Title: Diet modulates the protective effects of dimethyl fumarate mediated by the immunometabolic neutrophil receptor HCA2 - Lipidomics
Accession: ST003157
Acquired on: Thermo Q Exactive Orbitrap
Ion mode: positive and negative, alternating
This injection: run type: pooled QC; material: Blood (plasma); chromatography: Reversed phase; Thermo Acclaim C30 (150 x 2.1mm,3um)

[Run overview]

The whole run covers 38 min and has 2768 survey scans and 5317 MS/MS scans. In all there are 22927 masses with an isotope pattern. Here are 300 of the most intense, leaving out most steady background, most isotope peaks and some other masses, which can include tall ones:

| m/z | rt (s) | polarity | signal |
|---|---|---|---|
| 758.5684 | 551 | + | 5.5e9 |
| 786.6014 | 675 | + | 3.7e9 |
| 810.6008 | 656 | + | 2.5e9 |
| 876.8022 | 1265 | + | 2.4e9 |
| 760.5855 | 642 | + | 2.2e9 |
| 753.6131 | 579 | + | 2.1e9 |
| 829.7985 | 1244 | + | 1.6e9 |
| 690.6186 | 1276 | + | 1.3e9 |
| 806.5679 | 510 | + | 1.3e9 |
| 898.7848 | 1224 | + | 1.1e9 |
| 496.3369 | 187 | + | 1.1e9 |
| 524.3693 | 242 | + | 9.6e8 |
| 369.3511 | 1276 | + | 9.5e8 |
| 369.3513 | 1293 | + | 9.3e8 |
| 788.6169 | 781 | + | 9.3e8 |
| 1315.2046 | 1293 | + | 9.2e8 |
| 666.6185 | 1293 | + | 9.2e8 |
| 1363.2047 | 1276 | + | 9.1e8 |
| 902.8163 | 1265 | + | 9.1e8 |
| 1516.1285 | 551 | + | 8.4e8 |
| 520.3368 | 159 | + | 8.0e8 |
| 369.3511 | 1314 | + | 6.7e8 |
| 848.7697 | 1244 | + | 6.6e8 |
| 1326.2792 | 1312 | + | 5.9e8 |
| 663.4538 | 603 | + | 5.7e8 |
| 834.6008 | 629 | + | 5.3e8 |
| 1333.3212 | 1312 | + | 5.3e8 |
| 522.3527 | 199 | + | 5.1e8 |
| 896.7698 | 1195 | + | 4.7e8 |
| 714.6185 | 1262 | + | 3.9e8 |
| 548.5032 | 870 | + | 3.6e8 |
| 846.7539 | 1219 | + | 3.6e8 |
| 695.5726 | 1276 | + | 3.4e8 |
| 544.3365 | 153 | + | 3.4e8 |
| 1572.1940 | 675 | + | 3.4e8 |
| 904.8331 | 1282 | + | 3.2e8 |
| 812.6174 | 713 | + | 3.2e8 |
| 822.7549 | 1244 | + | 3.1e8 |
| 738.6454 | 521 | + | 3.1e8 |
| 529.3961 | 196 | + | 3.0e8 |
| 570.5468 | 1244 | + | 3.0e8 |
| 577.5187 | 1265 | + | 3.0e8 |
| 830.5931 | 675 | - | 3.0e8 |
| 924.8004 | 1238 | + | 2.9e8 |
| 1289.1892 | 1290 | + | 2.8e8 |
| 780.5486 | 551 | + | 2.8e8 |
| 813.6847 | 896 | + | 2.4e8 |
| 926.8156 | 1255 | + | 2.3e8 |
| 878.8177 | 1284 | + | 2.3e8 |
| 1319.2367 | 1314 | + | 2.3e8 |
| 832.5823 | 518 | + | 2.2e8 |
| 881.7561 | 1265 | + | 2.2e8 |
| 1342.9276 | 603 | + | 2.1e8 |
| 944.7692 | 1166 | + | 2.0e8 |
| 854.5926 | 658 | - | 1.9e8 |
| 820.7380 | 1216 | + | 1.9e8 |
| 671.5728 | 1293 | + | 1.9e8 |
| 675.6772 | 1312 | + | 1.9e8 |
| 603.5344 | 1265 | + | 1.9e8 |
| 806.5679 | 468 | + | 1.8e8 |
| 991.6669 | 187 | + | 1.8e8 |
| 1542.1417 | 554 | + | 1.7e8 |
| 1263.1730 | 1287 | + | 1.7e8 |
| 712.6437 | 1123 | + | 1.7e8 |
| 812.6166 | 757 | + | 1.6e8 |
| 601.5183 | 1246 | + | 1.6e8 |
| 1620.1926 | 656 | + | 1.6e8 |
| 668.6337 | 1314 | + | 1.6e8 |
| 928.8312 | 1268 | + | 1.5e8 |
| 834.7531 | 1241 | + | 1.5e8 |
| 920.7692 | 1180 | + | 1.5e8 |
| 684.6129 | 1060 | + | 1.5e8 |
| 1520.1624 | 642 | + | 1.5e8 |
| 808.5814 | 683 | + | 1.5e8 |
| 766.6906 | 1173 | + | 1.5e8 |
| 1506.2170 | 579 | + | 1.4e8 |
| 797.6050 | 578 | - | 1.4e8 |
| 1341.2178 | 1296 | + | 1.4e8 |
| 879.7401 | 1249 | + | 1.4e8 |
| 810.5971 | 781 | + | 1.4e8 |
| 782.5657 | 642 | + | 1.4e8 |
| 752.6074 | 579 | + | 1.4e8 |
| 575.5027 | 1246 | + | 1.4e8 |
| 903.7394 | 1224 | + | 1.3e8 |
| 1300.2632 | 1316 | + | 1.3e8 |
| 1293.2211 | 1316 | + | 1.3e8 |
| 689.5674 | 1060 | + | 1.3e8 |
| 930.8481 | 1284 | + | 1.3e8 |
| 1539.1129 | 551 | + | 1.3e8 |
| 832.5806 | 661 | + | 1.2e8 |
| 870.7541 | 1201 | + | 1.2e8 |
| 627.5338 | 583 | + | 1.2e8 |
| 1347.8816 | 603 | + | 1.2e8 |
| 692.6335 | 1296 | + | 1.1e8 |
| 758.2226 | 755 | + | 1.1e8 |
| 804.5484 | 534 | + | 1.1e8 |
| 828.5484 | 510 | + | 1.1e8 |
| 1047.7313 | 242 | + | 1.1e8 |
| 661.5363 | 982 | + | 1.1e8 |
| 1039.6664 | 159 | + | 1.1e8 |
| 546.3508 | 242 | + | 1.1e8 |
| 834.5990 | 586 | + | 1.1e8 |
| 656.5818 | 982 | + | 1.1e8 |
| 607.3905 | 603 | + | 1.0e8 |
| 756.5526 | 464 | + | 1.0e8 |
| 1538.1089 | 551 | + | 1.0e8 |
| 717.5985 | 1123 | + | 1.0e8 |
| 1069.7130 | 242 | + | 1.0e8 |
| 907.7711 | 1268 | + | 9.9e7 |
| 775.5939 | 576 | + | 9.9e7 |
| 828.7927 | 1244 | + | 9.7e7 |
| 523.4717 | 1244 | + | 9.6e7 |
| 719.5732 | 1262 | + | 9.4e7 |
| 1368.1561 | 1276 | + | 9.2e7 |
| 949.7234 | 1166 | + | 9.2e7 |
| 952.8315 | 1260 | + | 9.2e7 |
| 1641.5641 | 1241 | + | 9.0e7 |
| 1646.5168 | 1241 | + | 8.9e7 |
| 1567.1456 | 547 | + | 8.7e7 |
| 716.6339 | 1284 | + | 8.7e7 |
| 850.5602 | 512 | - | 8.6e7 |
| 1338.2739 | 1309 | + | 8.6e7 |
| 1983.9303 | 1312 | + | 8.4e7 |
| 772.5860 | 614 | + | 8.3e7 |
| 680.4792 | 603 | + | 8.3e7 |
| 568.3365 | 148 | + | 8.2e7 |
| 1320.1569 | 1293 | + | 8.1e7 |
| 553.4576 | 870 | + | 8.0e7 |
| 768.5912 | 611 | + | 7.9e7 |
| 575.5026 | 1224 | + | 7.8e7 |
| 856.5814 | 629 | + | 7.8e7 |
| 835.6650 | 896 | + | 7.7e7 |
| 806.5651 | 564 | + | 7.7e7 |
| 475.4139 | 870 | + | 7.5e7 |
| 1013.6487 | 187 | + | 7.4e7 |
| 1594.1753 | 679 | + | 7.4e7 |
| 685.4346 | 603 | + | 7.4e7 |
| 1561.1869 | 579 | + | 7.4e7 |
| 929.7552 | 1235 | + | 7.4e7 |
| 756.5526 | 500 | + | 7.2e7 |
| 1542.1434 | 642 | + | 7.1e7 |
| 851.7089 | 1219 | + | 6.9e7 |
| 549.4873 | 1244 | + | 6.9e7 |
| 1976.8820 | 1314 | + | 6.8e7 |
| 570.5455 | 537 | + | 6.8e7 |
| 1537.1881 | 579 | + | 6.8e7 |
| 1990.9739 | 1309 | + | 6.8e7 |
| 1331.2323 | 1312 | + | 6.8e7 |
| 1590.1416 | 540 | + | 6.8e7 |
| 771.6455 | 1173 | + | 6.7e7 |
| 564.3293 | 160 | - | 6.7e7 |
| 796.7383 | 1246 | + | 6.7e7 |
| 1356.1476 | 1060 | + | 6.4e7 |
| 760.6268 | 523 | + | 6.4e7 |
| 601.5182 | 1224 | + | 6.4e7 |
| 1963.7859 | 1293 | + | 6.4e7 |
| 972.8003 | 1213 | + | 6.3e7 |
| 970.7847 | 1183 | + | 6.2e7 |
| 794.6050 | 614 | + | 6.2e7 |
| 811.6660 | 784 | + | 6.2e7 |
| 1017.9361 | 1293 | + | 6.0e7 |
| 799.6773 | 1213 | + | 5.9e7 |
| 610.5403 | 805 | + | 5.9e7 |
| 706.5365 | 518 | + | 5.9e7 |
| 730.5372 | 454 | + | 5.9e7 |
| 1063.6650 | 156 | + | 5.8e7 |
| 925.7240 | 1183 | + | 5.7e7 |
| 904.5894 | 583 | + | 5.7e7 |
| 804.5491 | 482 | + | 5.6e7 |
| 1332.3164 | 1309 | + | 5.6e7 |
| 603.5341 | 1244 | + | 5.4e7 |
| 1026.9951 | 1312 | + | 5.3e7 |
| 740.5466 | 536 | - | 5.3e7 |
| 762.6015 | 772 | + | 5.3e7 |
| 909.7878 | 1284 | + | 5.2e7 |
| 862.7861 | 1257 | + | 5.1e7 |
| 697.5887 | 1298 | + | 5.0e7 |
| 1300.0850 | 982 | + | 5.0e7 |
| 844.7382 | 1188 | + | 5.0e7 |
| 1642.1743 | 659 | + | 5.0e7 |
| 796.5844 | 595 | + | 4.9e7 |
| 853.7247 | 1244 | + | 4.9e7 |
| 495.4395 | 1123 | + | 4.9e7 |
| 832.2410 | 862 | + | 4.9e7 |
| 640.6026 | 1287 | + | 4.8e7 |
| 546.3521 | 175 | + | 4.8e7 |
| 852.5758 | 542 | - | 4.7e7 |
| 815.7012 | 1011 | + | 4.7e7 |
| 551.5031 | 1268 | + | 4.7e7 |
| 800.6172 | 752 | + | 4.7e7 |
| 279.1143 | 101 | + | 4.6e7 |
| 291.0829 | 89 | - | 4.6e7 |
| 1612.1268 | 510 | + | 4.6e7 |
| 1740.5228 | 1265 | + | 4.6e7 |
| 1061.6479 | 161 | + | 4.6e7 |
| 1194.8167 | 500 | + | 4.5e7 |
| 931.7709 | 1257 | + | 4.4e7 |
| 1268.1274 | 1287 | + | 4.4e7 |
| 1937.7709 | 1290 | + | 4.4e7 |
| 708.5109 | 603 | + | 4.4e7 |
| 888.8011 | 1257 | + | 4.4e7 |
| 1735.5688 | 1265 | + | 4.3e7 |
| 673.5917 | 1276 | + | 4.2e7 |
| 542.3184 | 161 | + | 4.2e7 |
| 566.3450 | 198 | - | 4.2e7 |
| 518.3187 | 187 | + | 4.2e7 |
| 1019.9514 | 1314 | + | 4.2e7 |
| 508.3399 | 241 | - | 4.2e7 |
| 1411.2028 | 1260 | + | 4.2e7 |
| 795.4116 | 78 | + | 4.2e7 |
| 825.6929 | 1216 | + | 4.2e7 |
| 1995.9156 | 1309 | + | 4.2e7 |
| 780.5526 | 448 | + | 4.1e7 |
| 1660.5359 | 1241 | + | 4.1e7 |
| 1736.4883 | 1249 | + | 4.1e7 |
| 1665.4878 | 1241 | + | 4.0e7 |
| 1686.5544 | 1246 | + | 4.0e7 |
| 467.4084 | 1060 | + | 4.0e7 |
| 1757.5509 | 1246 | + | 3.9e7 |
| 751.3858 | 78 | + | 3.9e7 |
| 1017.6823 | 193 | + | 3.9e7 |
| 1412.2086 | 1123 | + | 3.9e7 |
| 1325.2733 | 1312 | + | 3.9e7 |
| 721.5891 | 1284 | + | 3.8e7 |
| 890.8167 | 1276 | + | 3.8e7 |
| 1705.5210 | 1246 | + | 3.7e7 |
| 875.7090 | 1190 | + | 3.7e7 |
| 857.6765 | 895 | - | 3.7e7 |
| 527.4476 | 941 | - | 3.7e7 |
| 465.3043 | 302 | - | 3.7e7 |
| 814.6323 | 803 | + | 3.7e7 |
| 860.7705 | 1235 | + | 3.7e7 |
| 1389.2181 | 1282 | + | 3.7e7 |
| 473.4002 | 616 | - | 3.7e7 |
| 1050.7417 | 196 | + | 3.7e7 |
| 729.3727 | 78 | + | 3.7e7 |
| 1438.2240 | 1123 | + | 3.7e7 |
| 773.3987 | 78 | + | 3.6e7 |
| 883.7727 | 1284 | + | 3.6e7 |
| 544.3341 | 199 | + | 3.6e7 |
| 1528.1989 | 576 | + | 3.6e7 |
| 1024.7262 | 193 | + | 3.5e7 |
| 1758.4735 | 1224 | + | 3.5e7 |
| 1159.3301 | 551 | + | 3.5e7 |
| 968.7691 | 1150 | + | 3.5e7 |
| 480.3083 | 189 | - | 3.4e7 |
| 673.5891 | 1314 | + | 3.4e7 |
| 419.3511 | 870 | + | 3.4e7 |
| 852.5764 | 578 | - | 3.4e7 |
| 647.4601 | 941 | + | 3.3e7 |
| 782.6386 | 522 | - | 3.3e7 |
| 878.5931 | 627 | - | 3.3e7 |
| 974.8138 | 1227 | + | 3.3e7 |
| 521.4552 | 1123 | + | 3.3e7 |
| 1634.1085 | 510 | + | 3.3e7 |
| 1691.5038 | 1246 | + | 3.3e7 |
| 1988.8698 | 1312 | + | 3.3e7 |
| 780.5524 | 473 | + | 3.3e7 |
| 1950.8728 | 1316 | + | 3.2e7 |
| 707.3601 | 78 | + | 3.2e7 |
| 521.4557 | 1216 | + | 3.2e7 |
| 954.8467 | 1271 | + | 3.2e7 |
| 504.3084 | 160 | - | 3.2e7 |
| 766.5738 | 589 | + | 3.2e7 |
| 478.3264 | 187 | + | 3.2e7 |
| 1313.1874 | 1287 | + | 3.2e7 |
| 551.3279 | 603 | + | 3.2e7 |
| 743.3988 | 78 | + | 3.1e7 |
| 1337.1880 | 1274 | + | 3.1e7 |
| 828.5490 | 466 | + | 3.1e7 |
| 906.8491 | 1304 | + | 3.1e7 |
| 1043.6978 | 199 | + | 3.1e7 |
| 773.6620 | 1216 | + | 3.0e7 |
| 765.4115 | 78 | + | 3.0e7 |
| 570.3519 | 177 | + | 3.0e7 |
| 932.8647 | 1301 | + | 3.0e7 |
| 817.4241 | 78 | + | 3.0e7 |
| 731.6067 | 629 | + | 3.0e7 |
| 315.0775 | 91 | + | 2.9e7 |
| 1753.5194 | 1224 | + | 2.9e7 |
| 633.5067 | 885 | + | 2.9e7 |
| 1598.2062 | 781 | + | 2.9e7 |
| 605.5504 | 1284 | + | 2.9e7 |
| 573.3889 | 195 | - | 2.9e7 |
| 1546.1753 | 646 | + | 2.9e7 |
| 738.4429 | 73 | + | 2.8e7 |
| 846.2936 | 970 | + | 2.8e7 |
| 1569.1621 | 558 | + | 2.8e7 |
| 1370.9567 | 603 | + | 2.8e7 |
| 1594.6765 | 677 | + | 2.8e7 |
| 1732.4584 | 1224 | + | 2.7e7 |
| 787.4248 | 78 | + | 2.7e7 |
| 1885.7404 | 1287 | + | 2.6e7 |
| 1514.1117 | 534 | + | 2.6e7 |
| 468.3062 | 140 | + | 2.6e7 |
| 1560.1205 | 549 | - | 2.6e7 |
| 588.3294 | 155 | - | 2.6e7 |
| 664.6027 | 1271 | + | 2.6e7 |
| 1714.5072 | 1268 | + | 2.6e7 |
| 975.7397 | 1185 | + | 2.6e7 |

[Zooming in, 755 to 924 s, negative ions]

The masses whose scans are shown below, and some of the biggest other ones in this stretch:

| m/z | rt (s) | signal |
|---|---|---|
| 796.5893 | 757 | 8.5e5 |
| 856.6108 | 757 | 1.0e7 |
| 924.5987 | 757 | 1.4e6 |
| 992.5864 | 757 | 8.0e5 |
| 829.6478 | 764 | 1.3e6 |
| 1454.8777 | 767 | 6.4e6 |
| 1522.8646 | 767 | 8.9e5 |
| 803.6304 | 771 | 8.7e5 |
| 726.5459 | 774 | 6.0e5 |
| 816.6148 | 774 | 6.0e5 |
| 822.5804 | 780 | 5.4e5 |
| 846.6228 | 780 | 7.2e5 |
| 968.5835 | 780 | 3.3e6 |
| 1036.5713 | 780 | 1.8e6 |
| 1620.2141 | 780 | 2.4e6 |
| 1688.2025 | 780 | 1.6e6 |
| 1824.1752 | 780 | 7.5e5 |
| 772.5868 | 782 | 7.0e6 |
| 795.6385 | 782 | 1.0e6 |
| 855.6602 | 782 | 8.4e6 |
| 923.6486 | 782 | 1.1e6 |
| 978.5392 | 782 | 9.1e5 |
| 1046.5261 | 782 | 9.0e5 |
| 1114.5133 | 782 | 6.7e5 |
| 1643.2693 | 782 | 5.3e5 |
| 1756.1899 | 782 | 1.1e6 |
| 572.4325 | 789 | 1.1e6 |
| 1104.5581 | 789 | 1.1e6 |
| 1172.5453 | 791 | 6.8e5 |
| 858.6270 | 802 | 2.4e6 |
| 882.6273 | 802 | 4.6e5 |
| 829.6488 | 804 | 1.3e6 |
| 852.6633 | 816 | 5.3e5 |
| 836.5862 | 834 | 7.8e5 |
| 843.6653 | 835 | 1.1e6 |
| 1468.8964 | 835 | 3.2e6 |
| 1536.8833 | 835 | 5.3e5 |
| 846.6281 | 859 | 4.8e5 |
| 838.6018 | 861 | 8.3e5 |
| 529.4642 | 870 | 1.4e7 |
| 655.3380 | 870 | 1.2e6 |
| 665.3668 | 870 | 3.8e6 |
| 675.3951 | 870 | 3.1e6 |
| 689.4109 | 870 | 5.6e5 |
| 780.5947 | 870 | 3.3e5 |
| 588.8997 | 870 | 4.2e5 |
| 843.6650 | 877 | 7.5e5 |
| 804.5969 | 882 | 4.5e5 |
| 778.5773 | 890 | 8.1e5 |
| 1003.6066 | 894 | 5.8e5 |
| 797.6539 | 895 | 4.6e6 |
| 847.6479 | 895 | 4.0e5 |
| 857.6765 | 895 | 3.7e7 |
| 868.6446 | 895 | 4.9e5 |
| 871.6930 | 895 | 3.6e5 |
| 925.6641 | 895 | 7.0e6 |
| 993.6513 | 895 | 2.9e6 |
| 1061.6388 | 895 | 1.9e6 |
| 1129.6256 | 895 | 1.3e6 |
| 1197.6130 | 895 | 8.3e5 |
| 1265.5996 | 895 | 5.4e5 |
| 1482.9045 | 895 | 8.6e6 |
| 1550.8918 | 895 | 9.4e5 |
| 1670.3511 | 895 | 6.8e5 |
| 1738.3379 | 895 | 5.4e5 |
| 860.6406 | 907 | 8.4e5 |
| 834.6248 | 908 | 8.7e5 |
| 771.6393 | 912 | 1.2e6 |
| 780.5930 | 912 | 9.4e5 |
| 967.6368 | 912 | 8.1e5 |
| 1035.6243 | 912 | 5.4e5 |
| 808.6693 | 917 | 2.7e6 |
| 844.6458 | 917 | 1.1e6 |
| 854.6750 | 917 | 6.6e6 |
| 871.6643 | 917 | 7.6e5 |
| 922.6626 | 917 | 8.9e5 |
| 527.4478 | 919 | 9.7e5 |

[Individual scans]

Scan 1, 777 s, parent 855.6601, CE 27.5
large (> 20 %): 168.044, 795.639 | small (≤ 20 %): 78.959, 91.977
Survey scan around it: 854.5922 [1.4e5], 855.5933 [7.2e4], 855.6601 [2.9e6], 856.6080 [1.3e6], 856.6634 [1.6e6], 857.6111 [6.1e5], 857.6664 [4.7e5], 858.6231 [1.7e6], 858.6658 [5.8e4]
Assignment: Fragments: 795.639 C46H88N2O6P-, 168.044 C4H11NO4P-. sphingomyelin; SM 42:3;O2; C47H91N2O6P; [M+HCOO]-.

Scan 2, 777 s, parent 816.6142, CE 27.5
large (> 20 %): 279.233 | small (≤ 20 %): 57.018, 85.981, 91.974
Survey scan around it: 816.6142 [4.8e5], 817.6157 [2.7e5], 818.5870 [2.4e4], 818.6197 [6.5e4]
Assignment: A weak lead: PC O-36:2, C44H86NO7P, [M+HCOO]-. Confidence 0.57.

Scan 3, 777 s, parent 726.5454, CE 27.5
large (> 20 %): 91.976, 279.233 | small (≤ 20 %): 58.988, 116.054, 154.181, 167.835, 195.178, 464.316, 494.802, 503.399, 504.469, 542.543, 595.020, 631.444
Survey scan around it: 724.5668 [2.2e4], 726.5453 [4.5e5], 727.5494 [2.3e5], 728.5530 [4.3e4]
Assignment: Fragments: 464.316 C23H47NO6P-, 279.233 C18H31O2-. C41H77NO7P-; most likely C41H78NO7P as [M-H]-. No structure assigned. Confidence 0.94. Likely class: Glycerophospholipids.

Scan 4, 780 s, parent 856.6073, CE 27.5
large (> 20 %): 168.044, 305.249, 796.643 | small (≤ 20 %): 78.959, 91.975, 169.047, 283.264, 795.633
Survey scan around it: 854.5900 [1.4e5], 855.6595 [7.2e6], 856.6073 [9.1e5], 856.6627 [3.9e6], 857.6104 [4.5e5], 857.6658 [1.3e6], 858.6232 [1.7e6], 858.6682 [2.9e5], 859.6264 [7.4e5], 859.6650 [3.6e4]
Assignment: Fragment formulas: 305.249 C20H33O2-, 283.264 C18H35O2-, 168.044 C4H11NO4P-, 78.959 O3P-. Tentative composition C47H87NO10P-. Much of the strong signal is not assigned to this ion. The spectrum may be mixed.

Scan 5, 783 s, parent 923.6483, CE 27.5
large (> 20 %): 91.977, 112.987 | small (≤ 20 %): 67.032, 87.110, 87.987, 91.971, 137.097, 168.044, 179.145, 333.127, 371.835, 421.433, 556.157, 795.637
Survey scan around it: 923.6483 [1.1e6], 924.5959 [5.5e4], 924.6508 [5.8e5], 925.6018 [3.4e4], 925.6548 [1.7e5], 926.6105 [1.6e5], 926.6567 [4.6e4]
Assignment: Elutes with scan 1, and together they fit one molecule, C47H91N2O6P, as [M+HCOO]- there and [M+HCOO+HCOONa]- here. The ion is then C49H93N2NaO10P-.

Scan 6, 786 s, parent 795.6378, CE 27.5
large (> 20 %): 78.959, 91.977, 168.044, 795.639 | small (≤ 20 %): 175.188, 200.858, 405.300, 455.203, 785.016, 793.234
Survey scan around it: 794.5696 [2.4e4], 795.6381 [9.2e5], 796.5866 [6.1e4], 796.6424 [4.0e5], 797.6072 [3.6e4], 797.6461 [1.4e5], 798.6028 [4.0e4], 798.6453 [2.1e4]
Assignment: Appears at about the same time as scan 1, which has this ion among its fragments, so it may be a piece formed before the scan. From this scan alone: The ion is C46H88N2O6P-. This ion alone may not settle the call. Confidence 0.96.

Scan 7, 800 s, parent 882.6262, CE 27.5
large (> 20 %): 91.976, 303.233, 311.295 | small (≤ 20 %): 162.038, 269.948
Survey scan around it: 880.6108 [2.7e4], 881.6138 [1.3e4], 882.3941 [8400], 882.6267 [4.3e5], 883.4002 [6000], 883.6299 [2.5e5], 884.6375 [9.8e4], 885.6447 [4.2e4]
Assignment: Peaks explained: 311.295 C20H39O2-, 303.233 C20H31O2-. Probably PC 40:4, C48H88NO8P, as [M+HCOO]-. Confidence 0.82.

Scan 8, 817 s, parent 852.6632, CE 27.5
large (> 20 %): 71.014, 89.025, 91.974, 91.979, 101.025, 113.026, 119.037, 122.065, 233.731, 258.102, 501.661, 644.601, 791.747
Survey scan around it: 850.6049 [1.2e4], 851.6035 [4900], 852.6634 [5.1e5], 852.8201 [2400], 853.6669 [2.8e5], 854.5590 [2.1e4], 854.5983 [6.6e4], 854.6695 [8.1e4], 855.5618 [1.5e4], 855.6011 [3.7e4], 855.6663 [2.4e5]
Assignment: Tentative composition C49H90NO10-. This ion alone may not settle the call. Confidence 0.55.

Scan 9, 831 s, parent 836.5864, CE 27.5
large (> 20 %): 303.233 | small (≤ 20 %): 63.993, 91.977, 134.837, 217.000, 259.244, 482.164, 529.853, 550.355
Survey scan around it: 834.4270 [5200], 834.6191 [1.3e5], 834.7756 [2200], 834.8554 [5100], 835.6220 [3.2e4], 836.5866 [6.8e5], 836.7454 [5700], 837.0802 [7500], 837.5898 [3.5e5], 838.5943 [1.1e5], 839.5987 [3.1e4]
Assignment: C47H83NO9P-; most likely C46H82NO7P as [M+HCOO]-. No structure assigned. A better scan would help confirm this. Confidence 0.75.

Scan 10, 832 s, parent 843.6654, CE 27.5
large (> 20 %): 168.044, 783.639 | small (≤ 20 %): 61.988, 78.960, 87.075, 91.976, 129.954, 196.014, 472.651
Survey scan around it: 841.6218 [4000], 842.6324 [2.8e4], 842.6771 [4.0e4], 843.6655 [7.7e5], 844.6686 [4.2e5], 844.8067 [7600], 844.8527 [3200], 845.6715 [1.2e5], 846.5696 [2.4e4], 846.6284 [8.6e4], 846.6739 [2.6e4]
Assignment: Fragment formulas: 783.639 C45H88N2O6P-, 168.044 C4H11NO4P-. Probably SM 41:2;O2, C46H91N2O6P, as [M+HCOO]-. Confidence 0.85.

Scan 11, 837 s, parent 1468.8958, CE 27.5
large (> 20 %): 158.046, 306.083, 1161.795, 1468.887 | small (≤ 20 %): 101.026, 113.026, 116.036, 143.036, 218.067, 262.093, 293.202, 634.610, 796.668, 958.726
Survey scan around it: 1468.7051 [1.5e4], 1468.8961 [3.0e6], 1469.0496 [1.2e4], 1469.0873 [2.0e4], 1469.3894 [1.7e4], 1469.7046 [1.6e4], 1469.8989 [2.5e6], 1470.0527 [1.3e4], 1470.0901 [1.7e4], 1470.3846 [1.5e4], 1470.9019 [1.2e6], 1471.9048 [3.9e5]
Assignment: No formula scored well. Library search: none.

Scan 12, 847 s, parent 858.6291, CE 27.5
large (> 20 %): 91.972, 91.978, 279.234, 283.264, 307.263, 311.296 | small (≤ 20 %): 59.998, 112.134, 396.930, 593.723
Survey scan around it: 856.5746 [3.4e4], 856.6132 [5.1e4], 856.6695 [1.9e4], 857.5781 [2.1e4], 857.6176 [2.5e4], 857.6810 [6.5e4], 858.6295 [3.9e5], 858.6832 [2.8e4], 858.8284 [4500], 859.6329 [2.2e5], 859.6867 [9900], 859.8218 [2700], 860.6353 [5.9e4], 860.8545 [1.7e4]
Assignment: The ion is C47H89NO10P-. A better scan would help confirm this.

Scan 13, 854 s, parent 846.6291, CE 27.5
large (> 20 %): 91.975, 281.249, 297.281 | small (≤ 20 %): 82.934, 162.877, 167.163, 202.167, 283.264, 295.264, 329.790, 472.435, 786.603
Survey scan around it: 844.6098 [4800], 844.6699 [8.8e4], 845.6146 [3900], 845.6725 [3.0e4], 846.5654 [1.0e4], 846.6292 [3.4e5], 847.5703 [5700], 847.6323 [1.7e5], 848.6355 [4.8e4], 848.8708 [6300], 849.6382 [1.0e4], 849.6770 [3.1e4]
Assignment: C46H89NO10P-; most likely C45H88NO8P as [M+HCOO]-. No structure assigned. A better scan would help confirm this. Confidence 0.78.

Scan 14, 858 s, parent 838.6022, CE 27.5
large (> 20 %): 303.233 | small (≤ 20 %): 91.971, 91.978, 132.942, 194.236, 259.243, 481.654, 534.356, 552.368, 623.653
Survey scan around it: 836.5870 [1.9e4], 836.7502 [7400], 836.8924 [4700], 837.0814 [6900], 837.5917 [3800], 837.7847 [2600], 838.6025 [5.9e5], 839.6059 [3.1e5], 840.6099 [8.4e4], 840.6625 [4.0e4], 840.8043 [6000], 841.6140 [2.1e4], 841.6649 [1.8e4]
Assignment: C47H85NO9P-; most likely C46H84NO7P as [M+HCOO]-. No structure assigned. Confidence 0.70. Likely class: Glycerophospholipids.

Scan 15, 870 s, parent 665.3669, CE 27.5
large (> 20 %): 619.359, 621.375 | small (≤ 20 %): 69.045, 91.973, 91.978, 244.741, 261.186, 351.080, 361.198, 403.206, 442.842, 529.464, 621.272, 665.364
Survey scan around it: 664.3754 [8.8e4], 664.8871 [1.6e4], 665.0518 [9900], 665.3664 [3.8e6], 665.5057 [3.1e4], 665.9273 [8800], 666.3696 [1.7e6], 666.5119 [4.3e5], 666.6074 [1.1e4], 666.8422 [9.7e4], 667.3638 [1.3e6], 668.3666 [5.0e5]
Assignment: Formula candidates: C34H53N2O11- 0.27. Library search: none.

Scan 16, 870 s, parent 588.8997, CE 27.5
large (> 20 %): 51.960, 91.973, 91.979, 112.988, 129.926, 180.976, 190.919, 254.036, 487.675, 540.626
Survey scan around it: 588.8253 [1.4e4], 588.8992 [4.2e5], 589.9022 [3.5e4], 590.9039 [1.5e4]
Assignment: Likely inorganic or metal-containing ion. Confidence 0.65.

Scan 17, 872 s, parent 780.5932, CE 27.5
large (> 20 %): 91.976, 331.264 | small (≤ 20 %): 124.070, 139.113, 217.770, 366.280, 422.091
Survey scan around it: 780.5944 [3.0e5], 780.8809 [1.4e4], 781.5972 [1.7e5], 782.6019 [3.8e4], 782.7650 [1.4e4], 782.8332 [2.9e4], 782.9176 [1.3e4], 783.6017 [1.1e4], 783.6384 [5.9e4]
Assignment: Probably PE O-40:4, C45H84NO7P, as [M-H]-. A better scan would help confirm this. Confidence 0.74.

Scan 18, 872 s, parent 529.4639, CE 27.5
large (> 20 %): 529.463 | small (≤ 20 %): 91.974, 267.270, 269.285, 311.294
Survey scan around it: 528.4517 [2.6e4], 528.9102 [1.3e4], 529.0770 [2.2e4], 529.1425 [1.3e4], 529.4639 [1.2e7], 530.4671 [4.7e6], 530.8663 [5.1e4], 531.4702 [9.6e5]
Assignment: Fragments: 269.285 C18H37O-, 267.270 C18H35O-. Tentative composition C35H61O3-.

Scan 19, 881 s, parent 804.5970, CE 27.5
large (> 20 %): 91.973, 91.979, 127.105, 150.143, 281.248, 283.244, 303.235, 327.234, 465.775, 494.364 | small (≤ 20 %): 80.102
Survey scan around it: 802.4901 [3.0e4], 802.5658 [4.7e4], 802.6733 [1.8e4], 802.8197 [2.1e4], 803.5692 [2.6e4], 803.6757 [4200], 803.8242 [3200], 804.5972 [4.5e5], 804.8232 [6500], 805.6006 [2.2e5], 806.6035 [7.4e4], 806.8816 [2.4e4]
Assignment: Assigned ions: 303.235 C20H31O2-, 283.244 C21H31-, 281.248 C18H33O2-. C47H83NO7P-; most likely C47H84NO7P as [M-H]-. No structure assigned. Confidence 0.88.

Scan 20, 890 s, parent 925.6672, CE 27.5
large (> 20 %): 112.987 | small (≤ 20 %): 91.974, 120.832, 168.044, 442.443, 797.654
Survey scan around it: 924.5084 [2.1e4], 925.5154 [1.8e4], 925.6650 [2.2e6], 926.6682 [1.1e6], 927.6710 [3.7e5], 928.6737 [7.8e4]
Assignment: Tentative composition C49H95N2NaO10P-. This ion alone may not settle the call. Confidence 0.79.

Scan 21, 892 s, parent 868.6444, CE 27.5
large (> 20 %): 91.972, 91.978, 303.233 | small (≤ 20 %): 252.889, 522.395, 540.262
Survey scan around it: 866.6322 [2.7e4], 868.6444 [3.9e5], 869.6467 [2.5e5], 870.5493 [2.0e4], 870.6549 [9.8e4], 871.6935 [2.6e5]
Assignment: A weak lead: PC O-40:4, C48H90NO7P, [M+HCOO]-. A better scan would help confirm this. Confidence 0.62.

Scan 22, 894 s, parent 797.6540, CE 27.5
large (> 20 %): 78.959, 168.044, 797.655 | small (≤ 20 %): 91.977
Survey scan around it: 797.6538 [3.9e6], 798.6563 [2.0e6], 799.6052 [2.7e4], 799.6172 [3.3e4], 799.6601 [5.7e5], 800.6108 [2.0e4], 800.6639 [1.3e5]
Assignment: Assigned ions: 168.044 C4H11NO4P-, 78.959 O3P-. Probably SM 41:2;O2, C46H91N2O6P, as [M-H]-. Confidence 0.85.

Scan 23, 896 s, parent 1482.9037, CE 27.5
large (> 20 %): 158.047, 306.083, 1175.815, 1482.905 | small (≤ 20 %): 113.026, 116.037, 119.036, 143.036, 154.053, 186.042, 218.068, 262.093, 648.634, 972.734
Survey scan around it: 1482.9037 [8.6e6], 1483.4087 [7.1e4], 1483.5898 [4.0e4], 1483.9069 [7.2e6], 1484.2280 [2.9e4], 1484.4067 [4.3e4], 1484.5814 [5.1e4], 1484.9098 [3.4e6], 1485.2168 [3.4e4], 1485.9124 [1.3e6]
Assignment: Peaks explained: 306.083 C11H16NO9-, 262.093 C10H16NO7-, 218.068 C8H12NO6-, 158.047 C6H8NO4-. Tentative composition C73H132N3O27-. Confidence 0.86.

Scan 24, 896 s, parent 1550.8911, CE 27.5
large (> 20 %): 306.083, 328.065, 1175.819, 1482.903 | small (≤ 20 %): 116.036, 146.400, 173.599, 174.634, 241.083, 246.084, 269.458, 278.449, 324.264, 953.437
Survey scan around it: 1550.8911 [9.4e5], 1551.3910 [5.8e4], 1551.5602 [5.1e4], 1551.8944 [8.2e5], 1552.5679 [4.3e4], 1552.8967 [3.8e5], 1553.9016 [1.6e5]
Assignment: [M-H+HCOONa]- of C73H133N3O27; a weak lead is CCCCCCCCCCCCCC=CC(O)C(COC1OC(CO)C(OC2OC(CO)C(OC3OC(CO)C(O)C(O)C3NC(C)=O)C(OC3(C(=O)O)CC(O)C(NC(=O)CO)C(C(O)C(O)CO)O3)C2O)C(O)C1O)NC(=O)CCCCCCCCCCCCCCCCCCCCCCC or something close to it. This ion alone may not settle the call. Confidence 0.51.

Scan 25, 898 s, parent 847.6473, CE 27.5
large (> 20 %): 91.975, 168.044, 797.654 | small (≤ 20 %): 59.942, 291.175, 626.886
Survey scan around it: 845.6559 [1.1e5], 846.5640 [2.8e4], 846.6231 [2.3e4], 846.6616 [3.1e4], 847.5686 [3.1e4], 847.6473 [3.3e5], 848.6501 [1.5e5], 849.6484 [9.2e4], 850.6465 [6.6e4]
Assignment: A weak lead: SM 42:2;O2, C47H93N2O6P, [M+Cl]-. A better scan would help confirm this. Confidence 0.70.

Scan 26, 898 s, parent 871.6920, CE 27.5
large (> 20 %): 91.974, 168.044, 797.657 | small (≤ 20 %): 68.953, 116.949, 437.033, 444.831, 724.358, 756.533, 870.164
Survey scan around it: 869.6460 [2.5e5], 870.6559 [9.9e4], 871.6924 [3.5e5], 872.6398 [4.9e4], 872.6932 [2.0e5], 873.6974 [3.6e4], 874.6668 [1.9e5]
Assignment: The ion is C49H96N2O8P-. A better scan would help confirm this.

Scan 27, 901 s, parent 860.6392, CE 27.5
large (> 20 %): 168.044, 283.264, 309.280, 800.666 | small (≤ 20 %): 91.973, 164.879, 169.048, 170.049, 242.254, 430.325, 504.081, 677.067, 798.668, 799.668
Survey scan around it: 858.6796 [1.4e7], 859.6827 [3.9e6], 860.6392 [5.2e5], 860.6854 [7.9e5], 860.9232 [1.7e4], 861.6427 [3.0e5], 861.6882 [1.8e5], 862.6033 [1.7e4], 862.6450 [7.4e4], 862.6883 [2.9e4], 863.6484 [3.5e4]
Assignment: Fragment formulas: 309.280 C20H37O2-, 283.264 C18H35O2-, 168.044 C4H11NO4P-. C47H91NO10P-; most likely C46H90NO8P as [M+HCOO]-. No structure assigned. Confidence 0.92.

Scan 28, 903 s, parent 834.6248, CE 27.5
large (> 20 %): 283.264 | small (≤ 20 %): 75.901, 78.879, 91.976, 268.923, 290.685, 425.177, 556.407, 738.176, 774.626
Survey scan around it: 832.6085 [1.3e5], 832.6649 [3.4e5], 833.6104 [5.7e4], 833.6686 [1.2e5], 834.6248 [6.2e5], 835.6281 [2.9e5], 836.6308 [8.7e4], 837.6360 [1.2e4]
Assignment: A weak lead: PC 36:0, C44H88NO8P, [M+HCOO]-. A better scan would help confirm this. Confidence 0.69.

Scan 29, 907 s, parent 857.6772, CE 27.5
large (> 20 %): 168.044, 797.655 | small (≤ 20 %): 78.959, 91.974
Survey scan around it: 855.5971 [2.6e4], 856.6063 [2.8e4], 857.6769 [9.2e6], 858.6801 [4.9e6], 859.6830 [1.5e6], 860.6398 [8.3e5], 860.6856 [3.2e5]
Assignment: Appears at about the same time as scan 25, and the two masses fit one molecule, C47H93N2O6P, as [M+Cl]- there and [M+HCOO]- here. Fragments are those of a sphingomyelin. Mass fits SM 42:2;O2, C47H93N2O6P, as [M+HCOO]-.

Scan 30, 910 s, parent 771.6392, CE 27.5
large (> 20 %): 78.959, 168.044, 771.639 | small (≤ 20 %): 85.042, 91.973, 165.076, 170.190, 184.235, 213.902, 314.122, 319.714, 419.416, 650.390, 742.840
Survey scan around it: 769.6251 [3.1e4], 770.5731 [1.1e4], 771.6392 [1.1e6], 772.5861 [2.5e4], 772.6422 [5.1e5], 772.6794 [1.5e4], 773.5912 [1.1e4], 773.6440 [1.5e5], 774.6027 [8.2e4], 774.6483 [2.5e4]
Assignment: Peaks explained: 168.044 C4H11NO4P-, 85.042 C3H5N2O-, 78.959 O3P-. C44H88N2O6P-; most likely C44H89N2O6P as [M-H]-. No structure assigned. Confidence 0.81.

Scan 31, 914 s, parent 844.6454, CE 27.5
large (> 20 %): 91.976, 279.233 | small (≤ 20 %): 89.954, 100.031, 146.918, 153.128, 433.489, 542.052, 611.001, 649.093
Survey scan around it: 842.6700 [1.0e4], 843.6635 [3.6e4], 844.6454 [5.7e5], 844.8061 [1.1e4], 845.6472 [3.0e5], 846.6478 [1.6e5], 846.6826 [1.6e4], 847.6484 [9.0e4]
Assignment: Probably HexCer 42:2;O2, C48H91NO8, as [M+Cl]-. This ion alone may not settle the call. Confidence 0.86.

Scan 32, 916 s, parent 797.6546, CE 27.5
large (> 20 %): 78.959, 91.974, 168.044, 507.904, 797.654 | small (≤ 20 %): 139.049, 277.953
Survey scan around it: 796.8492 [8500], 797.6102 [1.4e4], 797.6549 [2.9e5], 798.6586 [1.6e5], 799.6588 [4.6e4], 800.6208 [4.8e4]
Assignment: Appears at about the same time as scan 29, which has this ion among its fragments, so it may be a piece broken off in the ion source. From this scan alone: Peaks explained: 168.044 C4H11NO4P-, 78.959 O3P-. Probably SM 41:2;O2, C46H91N2O6P, as [M-H]-. Confidence 0.83.

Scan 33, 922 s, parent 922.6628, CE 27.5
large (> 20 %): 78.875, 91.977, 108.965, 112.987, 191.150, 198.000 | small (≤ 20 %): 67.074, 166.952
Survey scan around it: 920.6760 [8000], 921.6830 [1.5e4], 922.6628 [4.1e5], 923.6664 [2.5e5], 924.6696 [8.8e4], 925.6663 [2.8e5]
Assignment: Elutes with scan 31, and the two masses fit one molecule, C48H91NO8, as [M+Cl]- there and [M+CF3COO]- here. The ion is then C50H91F3NO10-.

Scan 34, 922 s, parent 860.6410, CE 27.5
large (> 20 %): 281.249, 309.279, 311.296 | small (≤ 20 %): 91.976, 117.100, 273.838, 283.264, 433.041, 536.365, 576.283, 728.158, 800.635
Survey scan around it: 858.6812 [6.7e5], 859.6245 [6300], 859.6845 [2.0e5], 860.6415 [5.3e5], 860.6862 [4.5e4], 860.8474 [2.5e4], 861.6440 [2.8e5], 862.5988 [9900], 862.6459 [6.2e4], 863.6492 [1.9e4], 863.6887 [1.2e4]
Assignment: Fragments: 311.296 C20H39O2-, 309.279 C20H37O2-, 283.264 C18H35O2-, 281.249 C18H33O2-. C47H91NO10P-; most likely C46H90NO8P as [M+HCOO]-. No structure assigned. Confidence 0.74. Likely class: Glycerophospholipids.

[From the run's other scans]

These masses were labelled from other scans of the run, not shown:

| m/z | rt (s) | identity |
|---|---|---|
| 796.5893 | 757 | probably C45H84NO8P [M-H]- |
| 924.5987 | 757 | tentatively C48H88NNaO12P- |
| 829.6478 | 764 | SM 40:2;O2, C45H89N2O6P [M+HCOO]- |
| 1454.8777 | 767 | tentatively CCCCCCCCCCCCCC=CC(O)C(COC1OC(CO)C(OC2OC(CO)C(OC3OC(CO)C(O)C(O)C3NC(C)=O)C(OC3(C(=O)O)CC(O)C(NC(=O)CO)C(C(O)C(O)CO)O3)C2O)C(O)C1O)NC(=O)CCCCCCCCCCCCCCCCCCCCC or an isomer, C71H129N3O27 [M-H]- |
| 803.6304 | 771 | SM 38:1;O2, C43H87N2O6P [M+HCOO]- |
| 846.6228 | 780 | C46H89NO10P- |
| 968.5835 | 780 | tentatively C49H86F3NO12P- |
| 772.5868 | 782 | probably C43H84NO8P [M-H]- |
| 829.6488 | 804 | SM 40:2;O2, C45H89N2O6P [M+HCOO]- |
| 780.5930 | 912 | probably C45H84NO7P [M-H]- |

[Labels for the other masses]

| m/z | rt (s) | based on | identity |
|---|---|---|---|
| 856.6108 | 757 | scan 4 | tentatively C47H87NO10P- (the spectrum may be mixed) |
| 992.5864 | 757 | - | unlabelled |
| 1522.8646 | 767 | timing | probably [M-H+HCOONa]- of the molecule that gives 1454.8777 (C71H129N3O27) |
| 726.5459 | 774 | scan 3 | probably C41H78NO7P [M-H]- |
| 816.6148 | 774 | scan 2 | tentatively PC O-36:2, C44H86NO7P [M+HCOO]- |
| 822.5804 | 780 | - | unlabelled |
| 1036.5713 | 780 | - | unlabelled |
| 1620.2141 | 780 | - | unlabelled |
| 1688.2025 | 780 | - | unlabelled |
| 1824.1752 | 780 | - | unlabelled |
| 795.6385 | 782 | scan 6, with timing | C46H88N2O6P-, probably an in-source fragment of the molecule that gives 855.6602 (SM 42:3;O2) |
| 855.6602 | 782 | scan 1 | SM 42:3;O2, C47H91N2O6P [M+HCOO]- |
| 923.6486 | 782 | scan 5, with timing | probably [M+HCOO+HCOONa]- of the molecule that gives 855.6602 (SM 42:3;O2) |
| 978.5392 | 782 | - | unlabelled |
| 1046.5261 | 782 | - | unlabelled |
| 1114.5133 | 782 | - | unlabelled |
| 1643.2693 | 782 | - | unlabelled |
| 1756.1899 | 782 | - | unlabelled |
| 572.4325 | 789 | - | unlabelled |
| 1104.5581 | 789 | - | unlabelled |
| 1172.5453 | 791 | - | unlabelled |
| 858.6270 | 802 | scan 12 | probably C47H89NO10P- |
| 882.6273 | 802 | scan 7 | likely PC 40:4, C48H88NO8P [M+HCOO]- |
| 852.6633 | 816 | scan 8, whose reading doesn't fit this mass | unlabelled |
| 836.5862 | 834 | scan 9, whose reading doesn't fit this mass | unlabelled |
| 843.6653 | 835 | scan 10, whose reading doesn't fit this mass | unlabelled |
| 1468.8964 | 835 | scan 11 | unlabelled |
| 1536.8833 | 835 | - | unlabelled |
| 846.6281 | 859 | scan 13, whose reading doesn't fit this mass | unlabelled |
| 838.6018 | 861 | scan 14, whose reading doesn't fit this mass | unlabelled |
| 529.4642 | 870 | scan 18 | tentatively C35H61O3- |
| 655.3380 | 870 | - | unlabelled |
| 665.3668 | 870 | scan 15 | unlabelled |
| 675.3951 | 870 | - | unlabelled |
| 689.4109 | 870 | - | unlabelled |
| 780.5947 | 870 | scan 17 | likely PE O-40:4, C45H84NO7P [M-H]- |
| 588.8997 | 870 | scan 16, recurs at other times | probably an inorganic or metal-containing ion (perhaps background, or a peak's tail) |
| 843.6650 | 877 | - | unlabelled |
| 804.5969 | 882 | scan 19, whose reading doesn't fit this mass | unlabelled |
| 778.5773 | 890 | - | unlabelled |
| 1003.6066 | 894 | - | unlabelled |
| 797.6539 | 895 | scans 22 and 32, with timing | likely SM 41:2;O2, C46H91N2O6P [M-H]-, though it may just be an in-source fragment of the molecule that gives 857.6765 (SM 42:2;O2) |
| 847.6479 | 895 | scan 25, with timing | probably [M+Cl]- of the molecule that gives 857.6765 (SM 42:2;O2) |
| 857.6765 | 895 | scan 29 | SM 42:2;O2, C47H93N2O6P [M+HCOO]- |
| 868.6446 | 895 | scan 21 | tentatively PC O-40:4, C48H90NO7P [M+HCOO]- |
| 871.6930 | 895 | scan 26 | probably C49H96N2O8P- |
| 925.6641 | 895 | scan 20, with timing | probably [M+HCOO+HCOONa]- of the molecule that gives 857.6765 (SM 42:2;O2) |
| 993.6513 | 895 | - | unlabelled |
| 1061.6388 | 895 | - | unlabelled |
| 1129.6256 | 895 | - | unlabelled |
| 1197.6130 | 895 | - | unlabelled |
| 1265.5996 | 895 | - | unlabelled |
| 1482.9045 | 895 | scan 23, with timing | probably [M-H]- of the molecule that gives 1550.8918 (C73H133N3O27) |
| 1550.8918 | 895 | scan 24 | tentatively CCCCCCCCCCCCCC=CC(O)C(COC1OC(CO)C(OC2OC(CO)C(OC3OC(CO)C(O)C(O)C3NC(C)=O)C(OC3(C(=O)O)CC(O)C(NC(=O)CO)C(C(O)C(O)CO)O3)C2O)C(O)C1O)NC(=O)CCCCCCCCCCCCCCCCCCCCCCC or an isomer, C73H133N3O27 [M-H+HCOONa]- |
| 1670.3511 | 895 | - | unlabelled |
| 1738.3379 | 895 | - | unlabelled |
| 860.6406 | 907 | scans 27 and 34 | probably C46H90NO8P [M+HCOO]- |
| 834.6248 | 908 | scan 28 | tentatively PC 36:0, C44H88NO8P [M+HCOO]- |
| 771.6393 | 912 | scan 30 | probably C44H89N2O6P [M-H]- |
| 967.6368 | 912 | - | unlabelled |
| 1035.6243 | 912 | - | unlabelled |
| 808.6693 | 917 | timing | probably [M-H]- of the molecule that gives 844.6458 (likely HexCer 42:2;O2) |
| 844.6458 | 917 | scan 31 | likely HexCer 42:2;O2, C48H91NO8 [M+Cl]- |
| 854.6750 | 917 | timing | probably [M+HCOO]- of the molecule that gives 844.6458 (likely HexCer 42:2;O2) |
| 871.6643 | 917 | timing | probably [M+NO3]- of the molecule that gives 844.6458 (likely HexCer 42:2;O2) |
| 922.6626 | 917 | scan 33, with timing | probably [M+CF3COO]- of the molecule that gives 844.6458 (likely HexCer 42:2;O2) |
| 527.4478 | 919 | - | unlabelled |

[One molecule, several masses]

- At 767 s, 2 masses probably come from one molecule, tentatively CCCCCCCCCCCCCC=CC(O)C(COC1OC(CO)C(OC2OC(CO)C(OC3OC(CO)C(O)C(O)C3NC(C)=O)C(OC3(C(=O)O)CC(O)C(NC(=O)CO)C(C(O)C(O)CO)O3)C2O)C(O)C1O)NC(=O)CCCCCCCCCCCCCCCCCCCCC or an isomer (C71H129N3O27): 1454.8777 [M-H]- and 1522.8646 [M-H+HCOONa]-.
- At 782 s, 3 masses probably come from one molecule, SM 42:3;O2 (C47H91N2O6P): 855.6602 [M+HCOO]-, 923.6486 [M+HCOO+HCOONa]- and 795.6385 fragment.
- At 895 s, 3 masses probably come from one molecule, SM 42:2;O2 (C47H93N2O6P): 857.6765 [M+HCOO]-, 847.6479 [M+Cl]- and 925.6641 [M+HCOO+HCOONa]-.
- At 895 s, 2 masses probably come from one molecule, tentatively CCCCCCCCCCCCCC=CC(O)C(COC1OC(CO)C(OC2OC(CO)C(OC3OC(CO)C(O)C(O)C3NC(C)=O)C(OC3(C(=O)O)CC(O)C(NC(=O)CO)C(C(O)C(O)CO)O3)C2O)C(O)C1O)NC(=O)CCCCCCCCCCCCCCCCCCCCCCC or an isomer (C73H133N3O27): 1550.8918 [M-H+HCOONa]- and 1482.9045 [M-H]-.
- At 917 s, 5 masses probably come from one molecule, likely HexCer 42:2;O2 (C48H91NO8): 844.6458 [M+Cl]-, 808.6693 [M-H]-, 854.6750 [M+HCOO]-, 871.6643 [M+NO3]- and 922.6626 [M+CF3COO]-.